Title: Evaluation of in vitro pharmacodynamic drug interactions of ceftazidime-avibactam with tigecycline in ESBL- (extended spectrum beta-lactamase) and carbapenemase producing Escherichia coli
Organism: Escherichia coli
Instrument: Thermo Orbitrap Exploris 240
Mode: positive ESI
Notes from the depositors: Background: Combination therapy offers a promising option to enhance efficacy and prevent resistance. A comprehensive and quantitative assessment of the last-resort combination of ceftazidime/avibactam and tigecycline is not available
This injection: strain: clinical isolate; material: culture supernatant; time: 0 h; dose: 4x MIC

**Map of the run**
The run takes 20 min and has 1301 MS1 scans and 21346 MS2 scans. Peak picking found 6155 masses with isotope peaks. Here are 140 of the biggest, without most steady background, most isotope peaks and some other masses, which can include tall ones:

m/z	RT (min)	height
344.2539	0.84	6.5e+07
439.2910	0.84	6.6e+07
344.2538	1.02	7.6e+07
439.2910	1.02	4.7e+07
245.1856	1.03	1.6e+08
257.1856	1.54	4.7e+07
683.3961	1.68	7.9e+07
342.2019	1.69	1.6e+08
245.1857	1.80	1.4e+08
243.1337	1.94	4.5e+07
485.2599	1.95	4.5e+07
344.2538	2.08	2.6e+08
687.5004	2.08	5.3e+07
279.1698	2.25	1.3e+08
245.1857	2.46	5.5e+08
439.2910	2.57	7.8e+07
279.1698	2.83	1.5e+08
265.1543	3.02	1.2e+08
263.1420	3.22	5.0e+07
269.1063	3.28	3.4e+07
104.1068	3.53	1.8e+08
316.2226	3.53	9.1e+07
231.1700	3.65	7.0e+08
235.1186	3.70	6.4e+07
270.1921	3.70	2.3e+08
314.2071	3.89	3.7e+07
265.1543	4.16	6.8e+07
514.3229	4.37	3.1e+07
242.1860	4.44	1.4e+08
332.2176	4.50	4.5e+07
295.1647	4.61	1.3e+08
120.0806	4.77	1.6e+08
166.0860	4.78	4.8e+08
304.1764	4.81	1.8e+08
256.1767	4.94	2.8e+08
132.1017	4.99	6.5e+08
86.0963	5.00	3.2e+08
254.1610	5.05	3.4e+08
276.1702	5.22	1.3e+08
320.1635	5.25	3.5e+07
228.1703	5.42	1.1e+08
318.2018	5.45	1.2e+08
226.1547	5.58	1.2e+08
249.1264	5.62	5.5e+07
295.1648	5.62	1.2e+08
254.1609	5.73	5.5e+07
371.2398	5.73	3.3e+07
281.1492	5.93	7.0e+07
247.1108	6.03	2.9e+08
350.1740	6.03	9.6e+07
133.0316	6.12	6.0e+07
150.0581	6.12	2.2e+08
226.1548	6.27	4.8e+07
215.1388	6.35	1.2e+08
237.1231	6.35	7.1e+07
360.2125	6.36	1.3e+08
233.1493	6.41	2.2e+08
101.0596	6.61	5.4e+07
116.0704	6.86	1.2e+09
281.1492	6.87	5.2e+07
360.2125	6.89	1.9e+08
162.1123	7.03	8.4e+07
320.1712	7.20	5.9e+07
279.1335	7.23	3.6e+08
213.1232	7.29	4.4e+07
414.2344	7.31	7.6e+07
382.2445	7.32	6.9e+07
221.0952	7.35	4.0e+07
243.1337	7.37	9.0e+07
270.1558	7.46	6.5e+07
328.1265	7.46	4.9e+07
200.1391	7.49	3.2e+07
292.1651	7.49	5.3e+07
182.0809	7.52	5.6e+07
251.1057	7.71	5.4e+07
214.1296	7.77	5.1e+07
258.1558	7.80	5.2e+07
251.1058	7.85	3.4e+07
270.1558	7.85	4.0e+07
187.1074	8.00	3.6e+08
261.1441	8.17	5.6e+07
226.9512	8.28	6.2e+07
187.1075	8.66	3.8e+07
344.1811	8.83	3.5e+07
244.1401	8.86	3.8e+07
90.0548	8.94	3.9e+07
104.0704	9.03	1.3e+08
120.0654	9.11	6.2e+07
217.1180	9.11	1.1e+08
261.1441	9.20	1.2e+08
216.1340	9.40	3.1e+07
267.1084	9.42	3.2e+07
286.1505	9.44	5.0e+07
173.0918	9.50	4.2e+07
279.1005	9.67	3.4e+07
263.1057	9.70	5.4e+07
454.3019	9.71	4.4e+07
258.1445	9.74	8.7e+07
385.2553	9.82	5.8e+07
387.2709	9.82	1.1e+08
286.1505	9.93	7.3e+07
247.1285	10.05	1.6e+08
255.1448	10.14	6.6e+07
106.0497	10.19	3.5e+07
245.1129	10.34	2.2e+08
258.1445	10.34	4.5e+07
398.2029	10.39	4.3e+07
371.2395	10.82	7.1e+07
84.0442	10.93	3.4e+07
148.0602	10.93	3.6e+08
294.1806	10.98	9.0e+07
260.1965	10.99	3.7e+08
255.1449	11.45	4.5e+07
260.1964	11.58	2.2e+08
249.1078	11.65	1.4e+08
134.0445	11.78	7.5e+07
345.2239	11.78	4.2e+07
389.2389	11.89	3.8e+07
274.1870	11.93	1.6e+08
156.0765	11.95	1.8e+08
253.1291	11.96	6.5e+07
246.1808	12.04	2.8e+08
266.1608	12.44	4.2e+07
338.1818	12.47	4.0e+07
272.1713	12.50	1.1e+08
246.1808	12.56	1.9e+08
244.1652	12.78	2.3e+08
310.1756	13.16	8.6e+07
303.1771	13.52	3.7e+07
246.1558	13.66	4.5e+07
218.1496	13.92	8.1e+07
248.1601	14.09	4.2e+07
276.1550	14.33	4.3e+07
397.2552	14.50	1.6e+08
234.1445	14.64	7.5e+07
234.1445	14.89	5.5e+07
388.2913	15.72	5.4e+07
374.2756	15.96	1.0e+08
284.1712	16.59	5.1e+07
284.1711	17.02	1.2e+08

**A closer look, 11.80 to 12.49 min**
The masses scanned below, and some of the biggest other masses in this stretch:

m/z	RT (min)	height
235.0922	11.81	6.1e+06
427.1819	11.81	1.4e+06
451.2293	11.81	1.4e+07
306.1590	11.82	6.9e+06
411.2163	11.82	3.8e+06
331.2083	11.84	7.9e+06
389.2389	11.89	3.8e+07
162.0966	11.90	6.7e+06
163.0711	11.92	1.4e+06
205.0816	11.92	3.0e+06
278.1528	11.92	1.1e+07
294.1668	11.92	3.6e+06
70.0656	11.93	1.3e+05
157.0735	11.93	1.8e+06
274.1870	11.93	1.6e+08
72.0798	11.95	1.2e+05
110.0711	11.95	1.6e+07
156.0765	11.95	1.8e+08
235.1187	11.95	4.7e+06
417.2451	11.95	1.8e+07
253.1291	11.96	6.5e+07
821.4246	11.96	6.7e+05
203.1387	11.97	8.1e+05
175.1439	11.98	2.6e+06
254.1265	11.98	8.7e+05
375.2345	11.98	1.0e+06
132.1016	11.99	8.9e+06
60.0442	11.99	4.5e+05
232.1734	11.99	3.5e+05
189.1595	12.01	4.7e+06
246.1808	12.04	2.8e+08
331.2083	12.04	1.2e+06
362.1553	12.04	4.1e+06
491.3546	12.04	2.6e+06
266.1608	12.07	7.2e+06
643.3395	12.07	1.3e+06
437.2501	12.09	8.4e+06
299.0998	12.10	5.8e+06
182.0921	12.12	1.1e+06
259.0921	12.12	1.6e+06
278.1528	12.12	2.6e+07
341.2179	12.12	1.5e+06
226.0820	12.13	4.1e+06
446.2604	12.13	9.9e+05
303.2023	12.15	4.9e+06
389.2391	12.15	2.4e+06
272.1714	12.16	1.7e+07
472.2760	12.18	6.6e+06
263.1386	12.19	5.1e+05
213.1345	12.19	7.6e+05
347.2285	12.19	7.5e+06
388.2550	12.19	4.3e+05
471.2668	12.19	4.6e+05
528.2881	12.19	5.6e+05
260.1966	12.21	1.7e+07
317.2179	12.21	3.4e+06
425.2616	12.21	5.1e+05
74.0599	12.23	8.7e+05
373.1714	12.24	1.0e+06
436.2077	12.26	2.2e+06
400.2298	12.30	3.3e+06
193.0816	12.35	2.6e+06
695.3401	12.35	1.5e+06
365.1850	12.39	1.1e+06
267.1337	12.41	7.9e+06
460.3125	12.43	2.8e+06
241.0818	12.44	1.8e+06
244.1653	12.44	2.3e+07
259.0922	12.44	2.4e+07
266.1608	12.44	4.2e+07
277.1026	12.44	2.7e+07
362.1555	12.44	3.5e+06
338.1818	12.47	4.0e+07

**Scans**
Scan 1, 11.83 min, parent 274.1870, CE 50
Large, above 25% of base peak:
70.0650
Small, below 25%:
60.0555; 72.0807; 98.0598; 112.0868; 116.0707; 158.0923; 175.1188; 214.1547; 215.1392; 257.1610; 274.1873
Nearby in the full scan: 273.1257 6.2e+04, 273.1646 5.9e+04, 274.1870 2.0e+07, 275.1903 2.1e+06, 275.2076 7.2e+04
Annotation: Ion C11H24N5O3+, likely [M+H]+ of C11H23N5O3; structure open. Class: Carboxylic acids and derivatives.
Structure candidates for C11H23N5O3 [M+H]+, most likely first:
  Arg-Val, CC(C)C(NC(=O)C(N)CCCNC(=N)N)C(=O)O (0.16)
  something else (0.84)
Peak assignments:
  274.1873: C11H24N5O3+ (precursor)
  257.1610: C11H21N4O3+ loss of NH3
  215.1392: C10H19N2O3+ loss of CH5N3
  175.1188: C6H15N4O2+ loss of C5H9NO
  112.0868: C5H10N3+
  72.0807: C4H10N+
  70.0650: C4H8N+

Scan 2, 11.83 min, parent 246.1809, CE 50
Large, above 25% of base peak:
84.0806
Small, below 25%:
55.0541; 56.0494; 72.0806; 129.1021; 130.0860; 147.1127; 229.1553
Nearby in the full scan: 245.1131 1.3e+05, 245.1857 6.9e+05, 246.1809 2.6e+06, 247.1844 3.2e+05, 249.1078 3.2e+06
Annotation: Ion C11H24N3O3+, likely [M+H]+ of C11H23N3O3; structure open. Class: Carboxylic acids and derivatives.
Peak assignments:
  147.1127: C6H15N2O2+ loss of C5H9NO
  130.0860: C6H12NO2+
  129.1021: C6H13N2O+
  84.0806: C5H10N+
  72.0806: C4H10N+

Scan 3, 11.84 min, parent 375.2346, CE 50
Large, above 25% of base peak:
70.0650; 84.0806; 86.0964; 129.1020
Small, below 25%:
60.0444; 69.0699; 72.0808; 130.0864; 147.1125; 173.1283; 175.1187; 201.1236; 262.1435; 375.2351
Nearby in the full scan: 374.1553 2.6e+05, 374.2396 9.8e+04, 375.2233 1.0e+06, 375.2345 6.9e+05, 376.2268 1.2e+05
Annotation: Ion C15H31N6O5+, likely [M+H]+ of C15H30N6O5; structure open. Class: Polypeptides.
Peak assignments:
  375.2351: C15H31N6O5+ (precursor)
  201.1236: C9H17N2O3+
  175.1187: C6H15N4O2+
  173.1283: C8H17N2O2+
  147.1125: C6H15N2O2+
  130.0864: C6H12NO2+
  129.1020: C6H13N2O+
  86.0964: C5H12N+
  84.0806: C5H10N+
  72.0808: C4H10N+
  70.0650: C4H8N+
  69.0699: C5H9+
  60.0444: C2H6NO+

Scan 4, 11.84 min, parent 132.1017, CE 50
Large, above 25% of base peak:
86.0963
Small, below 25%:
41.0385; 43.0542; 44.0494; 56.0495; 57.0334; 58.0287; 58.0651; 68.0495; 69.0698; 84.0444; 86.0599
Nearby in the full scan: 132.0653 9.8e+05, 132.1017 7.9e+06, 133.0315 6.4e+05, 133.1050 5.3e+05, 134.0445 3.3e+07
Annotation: Level 3: C6H13NO2 | [M+H]+ | Leucine or isomer | CC(C)CC(N)C(=O)O Could also be Norleucine (CCCCC(N)C(=O)O). (Carboxylic acids and derivatives).
Peak assignments:
  86.0963: C5H12N+ loss of CH2O2
  69.0698: C5H9+ loss of CH5NO2
  44.0494: C2H6N+ loss of C4H8O2
  43.0542: C3H7+ loss of C3H7NO2
  41.0385: C3H5+ loss of C3H9NO2

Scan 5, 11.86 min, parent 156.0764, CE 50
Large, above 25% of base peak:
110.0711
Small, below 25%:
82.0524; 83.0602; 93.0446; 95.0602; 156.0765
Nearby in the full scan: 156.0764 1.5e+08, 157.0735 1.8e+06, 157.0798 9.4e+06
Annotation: [M+H]+, C6H9N3O2, NC(Cc1cnc[nH]1)C(=O)O, histidine [level 2]. Compound class: Organic acids and derivatives > Carboxylic acids and derivatives.
Peak assignments:
  156.0765: C6H10N3O2+ (precursor)
  110.0711: C5H8N3+ histidine immonium
  95.0602: C5H7N2+ loss of CH3NO2
  93.0446: C5H5N2+ loss of CH5NO2
  83.0602: C4H7N2+ (piece *Cc1cnc[nH]1)

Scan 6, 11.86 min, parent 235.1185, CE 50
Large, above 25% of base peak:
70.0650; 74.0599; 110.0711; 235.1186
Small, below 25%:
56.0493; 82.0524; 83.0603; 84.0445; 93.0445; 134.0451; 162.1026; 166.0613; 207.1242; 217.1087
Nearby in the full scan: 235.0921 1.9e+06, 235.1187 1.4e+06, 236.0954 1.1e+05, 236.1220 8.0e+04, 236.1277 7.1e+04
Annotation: Level 2: Cyclo(his-pro) | C11H14N4O2 | [M+H]+ | O=C1NC(Cc2cnc[nH]2)C(=O)N2CCCC12. (Carboxylic acids and derivatives).
Peak assignments:
  235.1186: C11H15N4O2+ (precursor)
  217.1087: C11H13N4O+ loss of H2O
  207.1242: C10H15N4O+ loss of CO
  166.0613: C7H8N3O2+ loss of C4H7N
  162.1026: C9H12N3+ loss of C2H3NO2
  110.0711: C5H8N3+
  93.0445: C5H5N2+
  83.0603: C4H7N2+
  70.0650: C4H8N+
  56.0493: C3H6N+

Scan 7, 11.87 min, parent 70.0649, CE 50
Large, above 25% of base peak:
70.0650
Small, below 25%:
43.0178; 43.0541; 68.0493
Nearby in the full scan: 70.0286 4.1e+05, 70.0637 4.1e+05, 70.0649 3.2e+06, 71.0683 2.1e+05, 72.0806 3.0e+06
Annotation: The ion is C4H8N+.

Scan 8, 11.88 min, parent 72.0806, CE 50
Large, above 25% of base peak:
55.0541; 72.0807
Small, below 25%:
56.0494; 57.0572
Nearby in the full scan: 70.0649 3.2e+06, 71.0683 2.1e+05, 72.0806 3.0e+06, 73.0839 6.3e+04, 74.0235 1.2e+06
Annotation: The ion is C4H10N+.
Peak assignments:
  72.0807: C4H10N+ (precursor)
  55.0541: C4H7+ loss of NH3

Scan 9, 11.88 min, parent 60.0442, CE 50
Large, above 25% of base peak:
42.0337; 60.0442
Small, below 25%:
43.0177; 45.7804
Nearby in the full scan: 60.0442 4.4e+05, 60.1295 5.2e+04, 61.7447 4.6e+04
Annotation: Ion C2H6NO+, likely [M+H]+ of C2H5NO; structure open.
Structure candidates for C2H5NO [M+H]+, most likely first:
  Acetamide, CC(N)=O (0.26)
  Aminoacetaldehyde, NCC=O (0.05)
  something else (0.69)
Peak assignments:
  60.0442: C2H6NO+ (precursor)
  43.0177: C2H3O+ loss of NH3
  42.0337: C2H4N+ loss of H2O

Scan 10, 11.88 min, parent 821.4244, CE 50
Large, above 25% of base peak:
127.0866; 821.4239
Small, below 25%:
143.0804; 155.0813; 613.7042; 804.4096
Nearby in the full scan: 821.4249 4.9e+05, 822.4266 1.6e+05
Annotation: Small ions: 155.0813 C7H11N2O2+, 127.0866 C6H11N2O+. Formula: undetermined. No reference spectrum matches.

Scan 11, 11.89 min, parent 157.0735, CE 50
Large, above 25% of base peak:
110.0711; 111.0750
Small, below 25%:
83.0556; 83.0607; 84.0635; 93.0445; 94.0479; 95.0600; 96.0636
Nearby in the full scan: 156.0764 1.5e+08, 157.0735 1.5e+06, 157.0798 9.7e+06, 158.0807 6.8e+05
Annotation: Small ions: 110.0711 C5H8N3+, 83.0607 C4H7N2+. Possible markers: 110.0711 (histidine immonium). Formula: undetermined. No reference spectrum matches. The spectrum may be mixed.

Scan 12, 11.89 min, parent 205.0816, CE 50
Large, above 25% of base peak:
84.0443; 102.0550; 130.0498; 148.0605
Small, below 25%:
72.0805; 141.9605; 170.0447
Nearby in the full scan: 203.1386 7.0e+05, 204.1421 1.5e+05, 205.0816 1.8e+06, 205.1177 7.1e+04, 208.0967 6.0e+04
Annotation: [M+H]+ of C7H12N2O5; a weak lead is glycyl-glutamate, NCC(=O)NC(CCC(=O)O)C(=O)O or something close to it. Class: Carboxylic acids and derivatives.
Peak assignments:
  170.0447: C7H8NO4+ loss of H2O + NH3
  148.0605: C5H10NO4+ loss of C2H3NO
  130.0498: C5H8NO3+ loss of C2H5NO2
  102.0550: C4H8NO2+
  84.0443: C4H6NO+
  72.0805: C4H10N+

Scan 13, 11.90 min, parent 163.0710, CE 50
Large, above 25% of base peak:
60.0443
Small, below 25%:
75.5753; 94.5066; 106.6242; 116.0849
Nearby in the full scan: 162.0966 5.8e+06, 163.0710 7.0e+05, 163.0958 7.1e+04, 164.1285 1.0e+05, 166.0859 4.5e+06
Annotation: Ion C5H11N2O4+, likely [M+H]+ of C5H10N2O4; structure open. Class: Carboxylic acids and derivatives.
Structure candidates for C5H10N2O4 [M+H]+, most likely first:
  Serylglycine, NC(CO)C(=O)NCC(=O)O (0.34)
  Glycyl-serine, NCC(=O)NC(CO)C(=O)O (0.03)
  something else (0.63)
Peak assignments:
  60.0443: C2H6NO+

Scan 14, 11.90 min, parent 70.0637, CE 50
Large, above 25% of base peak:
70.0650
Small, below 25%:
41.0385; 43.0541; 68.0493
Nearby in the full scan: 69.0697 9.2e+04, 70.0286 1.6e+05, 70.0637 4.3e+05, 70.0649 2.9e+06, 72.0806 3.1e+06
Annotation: Ion formula probably C4H8N+.
Peak assignments:
  70.0650: C4H8N+ (precursor)
  43.0541: C3H7+ loss of HCN
  41.0385: C3H5+ loss of CH3N

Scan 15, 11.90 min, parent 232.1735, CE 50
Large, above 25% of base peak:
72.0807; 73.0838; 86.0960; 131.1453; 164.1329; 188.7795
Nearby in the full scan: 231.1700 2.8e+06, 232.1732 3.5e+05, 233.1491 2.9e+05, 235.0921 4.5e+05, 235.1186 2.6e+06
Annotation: Ion C11H23N2O3+, likely [M+H]+ of C11H22N2O3; structure open. Class: Carboxylic acids and derivatives. The selected precursor is its M+1 isotope peak.

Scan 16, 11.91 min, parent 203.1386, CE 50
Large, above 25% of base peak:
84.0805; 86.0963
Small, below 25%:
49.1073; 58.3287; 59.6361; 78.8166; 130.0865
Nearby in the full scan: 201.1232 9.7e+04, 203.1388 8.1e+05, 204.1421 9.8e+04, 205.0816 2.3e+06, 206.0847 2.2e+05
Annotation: The ion is C9H19N2O3+. Class: Carboxylic acids and derivatives.
Structure candidates for C9H18N2O3 [M+H]+, most likely first:
  N6-Propionyl-lysine, CCC(=O)NCCCCC(N)C(=O)O (0.10)
  N(6)-acetonyllysine, CC(=O)CNCCCCC(N)C(=O)O (0.04)
  something else (0.86)
Peak assignments:
  130.0865: C6H12NO2+ loss of C3H7NO
  86.0963: C5H12N+
  84.0805: C5H10N+

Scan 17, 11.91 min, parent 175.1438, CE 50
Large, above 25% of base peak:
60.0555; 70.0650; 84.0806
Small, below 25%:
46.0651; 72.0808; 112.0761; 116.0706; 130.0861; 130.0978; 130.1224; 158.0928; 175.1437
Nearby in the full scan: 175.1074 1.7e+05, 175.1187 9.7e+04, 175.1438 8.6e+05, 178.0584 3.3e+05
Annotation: The ion is C8H19N2O2+. Class: Carboxylic acids and derivatives. This scan alone may not settle the call.
Peak assignments:
  175.1437: C8H19N2O2+ (precursor)
  130.1224: C7H16NO+ loss of CH3NO
  130.0861: C6H12NO2+ loss of C2H7N
  116.0706: C5H10NO2+ loss of C3H9N
  84.0806: C5H10N+ loss of C3H9NO2
  72.0808: C4H10N+
  70.0650: C4H8N+
  46.0651: C2H8N+

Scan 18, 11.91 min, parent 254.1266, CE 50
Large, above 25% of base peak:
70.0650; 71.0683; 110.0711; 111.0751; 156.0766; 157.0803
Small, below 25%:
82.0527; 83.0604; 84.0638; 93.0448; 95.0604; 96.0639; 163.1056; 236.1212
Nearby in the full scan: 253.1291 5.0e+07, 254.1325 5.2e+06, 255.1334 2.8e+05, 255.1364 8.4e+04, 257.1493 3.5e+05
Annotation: Small ions: 110.0711 C5H8N3+, 70.0650 C4H8N+. Possible markers: 110.0711 (histidine immonium), 70.0650 (proline immonium). Formula: undetermined. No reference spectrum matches. The spectrum may be mixed.

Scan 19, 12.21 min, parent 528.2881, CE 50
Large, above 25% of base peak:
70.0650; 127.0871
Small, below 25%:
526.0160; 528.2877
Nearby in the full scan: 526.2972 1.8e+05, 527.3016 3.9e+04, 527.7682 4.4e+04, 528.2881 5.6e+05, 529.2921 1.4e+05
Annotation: Ion C21H38N9O7+, likely [M+H]+ of C21H37N9O7; structure open. Class: Polypeptides. This scan alone may not settle the call.
Peak assignments:
  528.2877: C21H38N9O7+ (precursor)
  127.0871: C6H11N2O+
  70.0650: C4H8N+

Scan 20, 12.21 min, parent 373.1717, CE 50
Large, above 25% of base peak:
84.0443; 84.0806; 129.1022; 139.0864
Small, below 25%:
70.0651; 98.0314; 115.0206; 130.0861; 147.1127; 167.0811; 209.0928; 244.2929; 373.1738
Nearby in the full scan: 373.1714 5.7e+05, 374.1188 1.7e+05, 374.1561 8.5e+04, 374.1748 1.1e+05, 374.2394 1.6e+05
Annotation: [M+H-H2O]+ of C15H26N4O8; a weak lead is Glu-Asp-Lys, NCCCCC(NC(=O)C(CC(=O)O)NC(=O)C(N)CCC(=O)O)C(=O)O or something close to it.
Structure candidates, most likely first:
  Glu-Asp-Lys, NCCCCC(NC(=O)C(CC(=O)O)NC(=O)C(N)CCC(=O)O)C(=O)O as [M+H-H2O]+ (0.22)
  PyroGlu-Asp-Lys, NCCCCC(NC(=O)C(CC(=O)O)NC(=O)C1CCC(=O)N1)C(=O)O as [M+H]+ (0.20)
  something else (0.58)
Peak assignments:
  373.1738: C15H25N4O7+ (precursor)
  209.0928: C10H13N2O3+
  167.0811: C8H11N2O2+
  147.1127: C6H15N2O2+
  139.0864: C7H11N2O+
  130.0861: C6H12NO2+
  129.1022: C6H13N2O+
  84.0806: C5H10N+
  84.0443: C4H6NO+
  70.0651: C4H8N+

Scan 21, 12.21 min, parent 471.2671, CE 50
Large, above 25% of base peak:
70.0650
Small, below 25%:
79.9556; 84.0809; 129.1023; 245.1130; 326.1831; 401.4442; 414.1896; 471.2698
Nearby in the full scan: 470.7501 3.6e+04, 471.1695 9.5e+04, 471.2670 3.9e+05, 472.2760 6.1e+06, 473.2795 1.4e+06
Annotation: Ion formula probably C19H35N8O6+.
Peak assignments:
  471.2698: C19H35N8O6+ (precursor)
  245.1130: C10H17N2O5+
  129.1023: C6H13N2O+
  84.0809: C5H10N+
  70.0650: C4H8N+

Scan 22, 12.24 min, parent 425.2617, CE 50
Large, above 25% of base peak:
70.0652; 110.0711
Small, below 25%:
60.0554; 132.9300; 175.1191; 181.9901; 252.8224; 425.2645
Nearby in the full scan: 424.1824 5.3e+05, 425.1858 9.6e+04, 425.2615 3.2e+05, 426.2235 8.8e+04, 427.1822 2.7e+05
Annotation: Ion C18H33N8O4+, likely [M+H]+ of C18H32N8O4; structure open. Class: Polypeptides.
Structure candidates for C18H32N8O4 [M+H]+, most likely first:
  histidylisoleucylarginine, CCC(C)C(NC(=O)C(N)Cc1cnc[nH]1)C(=O)NC(CCCN=C(N)N)C(=O)O (0.09)
  CC(C)CC(NC(=O)C(N)Cc1cnc[nH]1)C(=O)NC(CCCN=C(N)N)C(=O)O (0.04)
  something else (0.87)
Peak assignments:
  425.2645: C18H33N8O4+ (precursor)
  175.1191: C6H15N4O2+
  110.0711: C5H8N3+
  70.0652: C4H8N+

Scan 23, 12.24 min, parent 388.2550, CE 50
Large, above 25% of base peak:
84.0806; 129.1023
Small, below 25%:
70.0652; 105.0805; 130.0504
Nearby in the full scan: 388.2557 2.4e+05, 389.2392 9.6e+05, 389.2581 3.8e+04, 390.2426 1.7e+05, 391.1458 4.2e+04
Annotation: Ion formula probably C17H34N5O5+.
Peak assignments:
  130.0504: C5H8NO3+
  129.1023: C6H13N2O+
  84.0806: C5H10N+
  70.0652: C4H8N+

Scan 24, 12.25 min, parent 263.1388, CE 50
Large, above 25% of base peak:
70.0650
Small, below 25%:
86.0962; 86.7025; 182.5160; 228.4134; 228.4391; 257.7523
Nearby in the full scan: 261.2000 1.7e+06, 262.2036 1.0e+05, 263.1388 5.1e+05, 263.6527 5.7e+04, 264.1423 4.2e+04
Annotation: Ion C14H19N2O3+, likely [M+H]+ of C14H18N2O3; structure open. This scan alone may not settle the call.
Structure candidates for C14H18N2O3 [M+H]+, most likely first:
  Prolylyphenylalanine, O=C(O)C(Cc1ccccc1)NC(=O)C1CCCN1 (0.10)
  something else (0.90)
Peak assignments:
  86.0962: C5H12N+
  70.0650: C4H8N+

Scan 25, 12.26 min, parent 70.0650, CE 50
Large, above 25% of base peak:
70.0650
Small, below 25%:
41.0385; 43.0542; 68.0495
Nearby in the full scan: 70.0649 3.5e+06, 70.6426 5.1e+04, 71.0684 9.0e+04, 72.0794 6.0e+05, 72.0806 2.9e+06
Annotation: The ion is C4H8N+. May be an in-source fragment.
Peak assignments:
  70.0650: C4H8N+ (precursor)
  43.0542: C3H7+ loss of HCN
  41.0385: C3H5+ loss of CH3N

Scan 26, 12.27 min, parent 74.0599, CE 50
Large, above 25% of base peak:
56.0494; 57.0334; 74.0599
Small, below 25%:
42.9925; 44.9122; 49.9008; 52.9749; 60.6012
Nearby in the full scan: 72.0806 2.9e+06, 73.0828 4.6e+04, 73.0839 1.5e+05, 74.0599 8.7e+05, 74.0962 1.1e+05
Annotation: Ion C3H8NO+, likely [M+H]+ of C3H7NO; structure open.
Structure candidates for C3H7NO [M+H]+, most likely first:
  Aminoacetone, CC(=O)CN (0.37)
  Propanamide, CCC(N)=O (0.08)
  something else (0.55)
Peak assignments:
  74.0599: C3H8NO+ (precursor)
  57.0334: C3H5O+ loss of NH3
  56.0494: C3H6N+ loss of H2O

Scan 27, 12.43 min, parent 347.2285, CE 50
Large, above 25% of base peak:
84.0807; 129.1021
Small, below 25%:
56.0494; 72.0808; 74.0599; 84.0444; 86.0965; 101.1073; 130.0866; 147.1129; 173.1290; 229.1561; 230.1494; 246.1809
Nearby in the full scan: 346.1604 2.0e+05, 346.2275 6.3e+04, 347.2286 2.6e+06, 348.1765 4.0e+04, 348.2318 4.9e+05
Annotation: [M+H]+ of C15H30N4O5; a weak lead is Thr-Lys-Val, CC(C)C(NC(=O)C(CCCCN)NC(=O)C(N)C(C)O)C(=O)O or something close to it. Class: Polypeptides.
Structure candidates for C15H30N4O5 [M+H]+, most likely first:
  Thr-Lys-Val, CC(C)C(NC(=O)C(CCCCN)NC(=O)C(N)C(C)O)C(=O)O (0.42)
  something else (0.58)
Peak assignments:
  129.1021: C6H13N2O+
  84.0807: C5H10N+
  84.0444: C4H6NO+
  74.0599: C3H8NO+
  72.0808: C4H10N+
  56.0494: C3H6N+

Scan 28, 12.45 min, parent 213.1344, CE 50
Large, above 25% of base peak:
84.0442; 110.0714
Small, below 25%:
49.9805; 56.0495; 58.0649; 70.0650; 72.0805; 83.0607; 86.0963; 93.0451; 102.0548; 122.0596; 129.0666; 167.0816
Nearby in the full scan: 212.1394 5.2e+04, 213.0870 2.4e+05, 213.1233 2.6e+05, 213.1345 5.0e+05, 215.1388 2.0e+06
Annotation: Ion formula probably C9H17N4O2+.
Structure candidates for C9H16N4O2 [M+H]+, most likely first:
  3-aminopropyl (2S)-2-amino-3-(1H-imidazol-5-yl)propanoate, NCCCOC(=O)C(N)Cc1cnc[nH]1 (0.34)
  NC(Cc1cnc[nH]1)C(=O)NCCCO (in silico) (0.04)
  something else (0.62)
Peak assignments:
  167.0816: C8H11N2O2+ loss of CH6N2
  129.0666: C5H9N2O2+ loss of C4H8N2
  122.0596: C7H8NO+ loss of C2H9N3O
  110.0714: C5H8N3+
  102.0548: C4H8NO2+
  93.0451: C5H5N2+
  86.0963: C5H12N+
  84.0442: C4H6NO+
  83.0607: C4H7N2+
  70.0650: C4H8N+
  58.0649: C3H8N+
  56.0495: C3H6N+

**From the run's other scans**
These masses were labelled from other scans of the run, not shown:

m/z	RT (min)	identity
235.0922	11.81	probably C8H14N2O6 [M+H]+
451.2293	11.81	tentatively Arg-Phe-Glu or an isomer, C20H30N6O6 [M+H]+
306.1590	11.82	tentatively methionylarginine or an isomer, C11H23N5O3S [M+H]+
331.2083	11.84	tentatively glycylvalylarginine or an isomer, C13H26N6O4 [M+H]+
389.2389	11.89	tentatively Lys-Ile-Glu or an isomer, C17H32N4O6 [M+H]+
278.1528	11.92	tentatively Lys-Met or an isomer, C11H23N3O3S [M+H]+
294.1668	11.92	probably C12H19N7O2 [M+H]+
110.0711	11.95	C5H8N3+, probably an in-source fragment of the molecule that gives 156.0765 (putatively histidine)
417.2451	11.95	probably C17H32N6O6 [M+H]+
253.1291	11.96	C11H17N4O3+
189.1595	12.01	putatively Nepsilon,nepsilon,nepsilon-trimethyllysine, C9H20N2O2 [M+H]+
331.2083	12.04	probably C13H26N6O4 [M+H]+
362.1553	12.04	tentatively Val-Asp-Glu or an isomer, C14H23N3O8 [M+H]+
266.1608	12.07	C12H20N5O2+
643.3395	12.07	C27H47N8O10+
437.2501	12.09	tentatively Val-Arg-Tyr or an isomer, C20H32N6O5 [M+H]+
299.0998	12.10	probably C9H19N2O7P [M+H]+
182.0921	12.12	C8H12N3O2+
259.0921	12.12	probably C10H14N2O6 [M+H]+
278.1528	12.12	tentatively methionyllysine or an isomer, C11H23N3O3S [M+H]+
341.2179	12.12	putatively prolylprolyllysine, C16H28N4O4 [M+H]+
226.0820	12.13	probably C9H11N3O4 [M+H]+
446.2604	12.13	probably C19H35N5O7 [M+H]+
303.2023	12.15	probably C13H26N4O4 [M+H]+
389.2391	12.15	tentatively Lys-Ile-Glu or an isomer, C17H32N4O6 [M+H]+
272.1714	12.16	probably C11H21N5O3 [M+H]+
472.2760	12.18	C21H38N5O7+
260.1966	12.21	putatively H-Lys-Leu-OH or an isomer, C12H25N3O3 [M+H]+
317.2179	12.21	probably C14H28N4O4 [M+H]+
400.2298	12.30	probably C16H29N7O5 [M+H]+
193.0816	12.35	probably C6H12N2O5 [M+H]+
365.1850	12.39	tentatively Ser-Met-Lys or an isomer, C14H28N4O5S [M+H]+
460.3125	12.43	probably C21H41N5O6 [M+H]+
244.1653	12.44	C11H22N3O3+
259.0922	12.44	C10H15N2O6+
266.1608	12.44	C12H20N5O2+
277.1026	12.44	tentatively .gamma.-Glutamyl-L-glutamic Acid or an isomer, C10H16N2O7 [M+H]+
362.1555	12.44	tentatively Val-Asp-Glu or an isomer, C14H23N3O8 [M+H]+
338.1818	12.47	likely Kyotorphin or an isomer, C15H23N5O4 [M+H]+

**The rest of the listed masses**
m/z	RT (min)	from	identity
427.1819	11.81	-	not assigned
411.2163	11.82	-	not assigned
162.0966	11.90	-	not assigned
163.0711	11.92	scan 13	probably C5H10N2O4 [M+H]+
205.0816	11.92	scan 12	tentatively glycyl-glutamate or an isomer, C7H12N2O5 [M+H]+
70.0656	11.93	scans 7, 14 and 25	probably C4H8N+
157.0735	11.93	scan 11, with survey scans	probably an isotope peak of 156.0765
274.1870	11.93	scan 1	probably C11H23N5O3 [M+H]+
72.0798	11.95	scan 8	C4H10N+
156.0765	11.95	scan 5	putatively histidine, C6H9N3O2 [M+H]+
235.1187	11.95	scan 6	putatively Cyclo(his-pro), C11H14N4O2 [M+H]+
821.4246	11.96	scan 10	not assigned
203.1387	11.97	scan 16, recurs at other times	C9H19N2O3+ (perhaps background, or a peak's tail)
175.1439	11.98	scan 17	probably C8H19N2O2+
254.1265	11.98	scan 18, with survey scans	probably an isotope peak of 253.1291
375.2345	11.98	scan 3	probably C15H30N6O5 [M+H]+
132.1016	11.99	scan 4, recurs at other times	tentatively Leucine or an isomer, C6H13NO2 [M+H]+ (perhaps background, or a peak's tail)
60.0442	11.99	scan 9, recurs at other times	probably C2H5NO [M+H]+ (perhaps background, or a peak's tail)
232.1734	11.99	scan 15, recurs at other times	perhaps an isotope peak of C11H23N2O3+ (perhaps background, or a peak's tail)
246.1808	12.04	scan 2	probably C11H23N3O3 [M+H]+
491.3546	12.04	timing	probably [2M+H]+ of the molecule that gives 246.1808 (C11H23N3O3)
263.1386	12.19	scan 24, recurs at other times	probably C14H18N2O3 [M+H]+ (perhaps background, or a peak's tail)
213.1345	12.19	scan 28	tentatively C9H17N4O2+
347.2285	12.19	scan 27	tentatively Thr-Lys-Val or an isomer, C15H30N4O5 [M+H]+
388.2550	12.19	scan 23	tentatively C17H34N5O5+
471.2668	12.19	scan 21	tentatively C19H35N8O6+
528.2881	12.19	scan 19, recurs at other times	probably C21H37N9O7 [M+H]+ (perhaps background, or a peak's tail)
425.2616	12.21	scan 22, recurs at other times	probably C18H32N8O4 [M+H]+ (perhaps background, or a peak's tail)
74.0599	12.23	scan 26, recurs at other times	probably C3H7NO [M+H]+ (perhaps background, or a peak's tail)
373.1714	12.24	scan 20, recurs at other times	tentatively Glu-Asp-Lys or an isomer, C15H26N4O8 [M+H-H2O]+ (perhaps background, or a peak's tail)
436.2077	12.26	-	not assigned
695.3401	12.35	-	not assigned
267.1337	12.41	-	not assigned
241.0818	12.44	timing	probably [M+H-2H2O]+ of the molecule that gives 277.1026 (tentatively .gamma.-Glutamyl-L-glutamic Acid or an isomer)

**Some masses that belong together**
- At 11.95 min, 2 masses probably come from one molecule, putatively histidine (C6H9N3O2): 156.0765 [M+H]+ and 110.0711 fragment.
- At 12.04 min, 2 masses probably come from one molecule, C11H23N3O3: 246.1808 [M+H]+ and 491.3546 [2M+H]+.
- At 12.44 min, 2 masses probably come from one molecule, tentatively .gamma.-Glutamyl-L-glutamic Acid or an isomer (C10H16N2O7): 277.1026 [M+H]+ and 241.0818 [M+H-2H2O]+.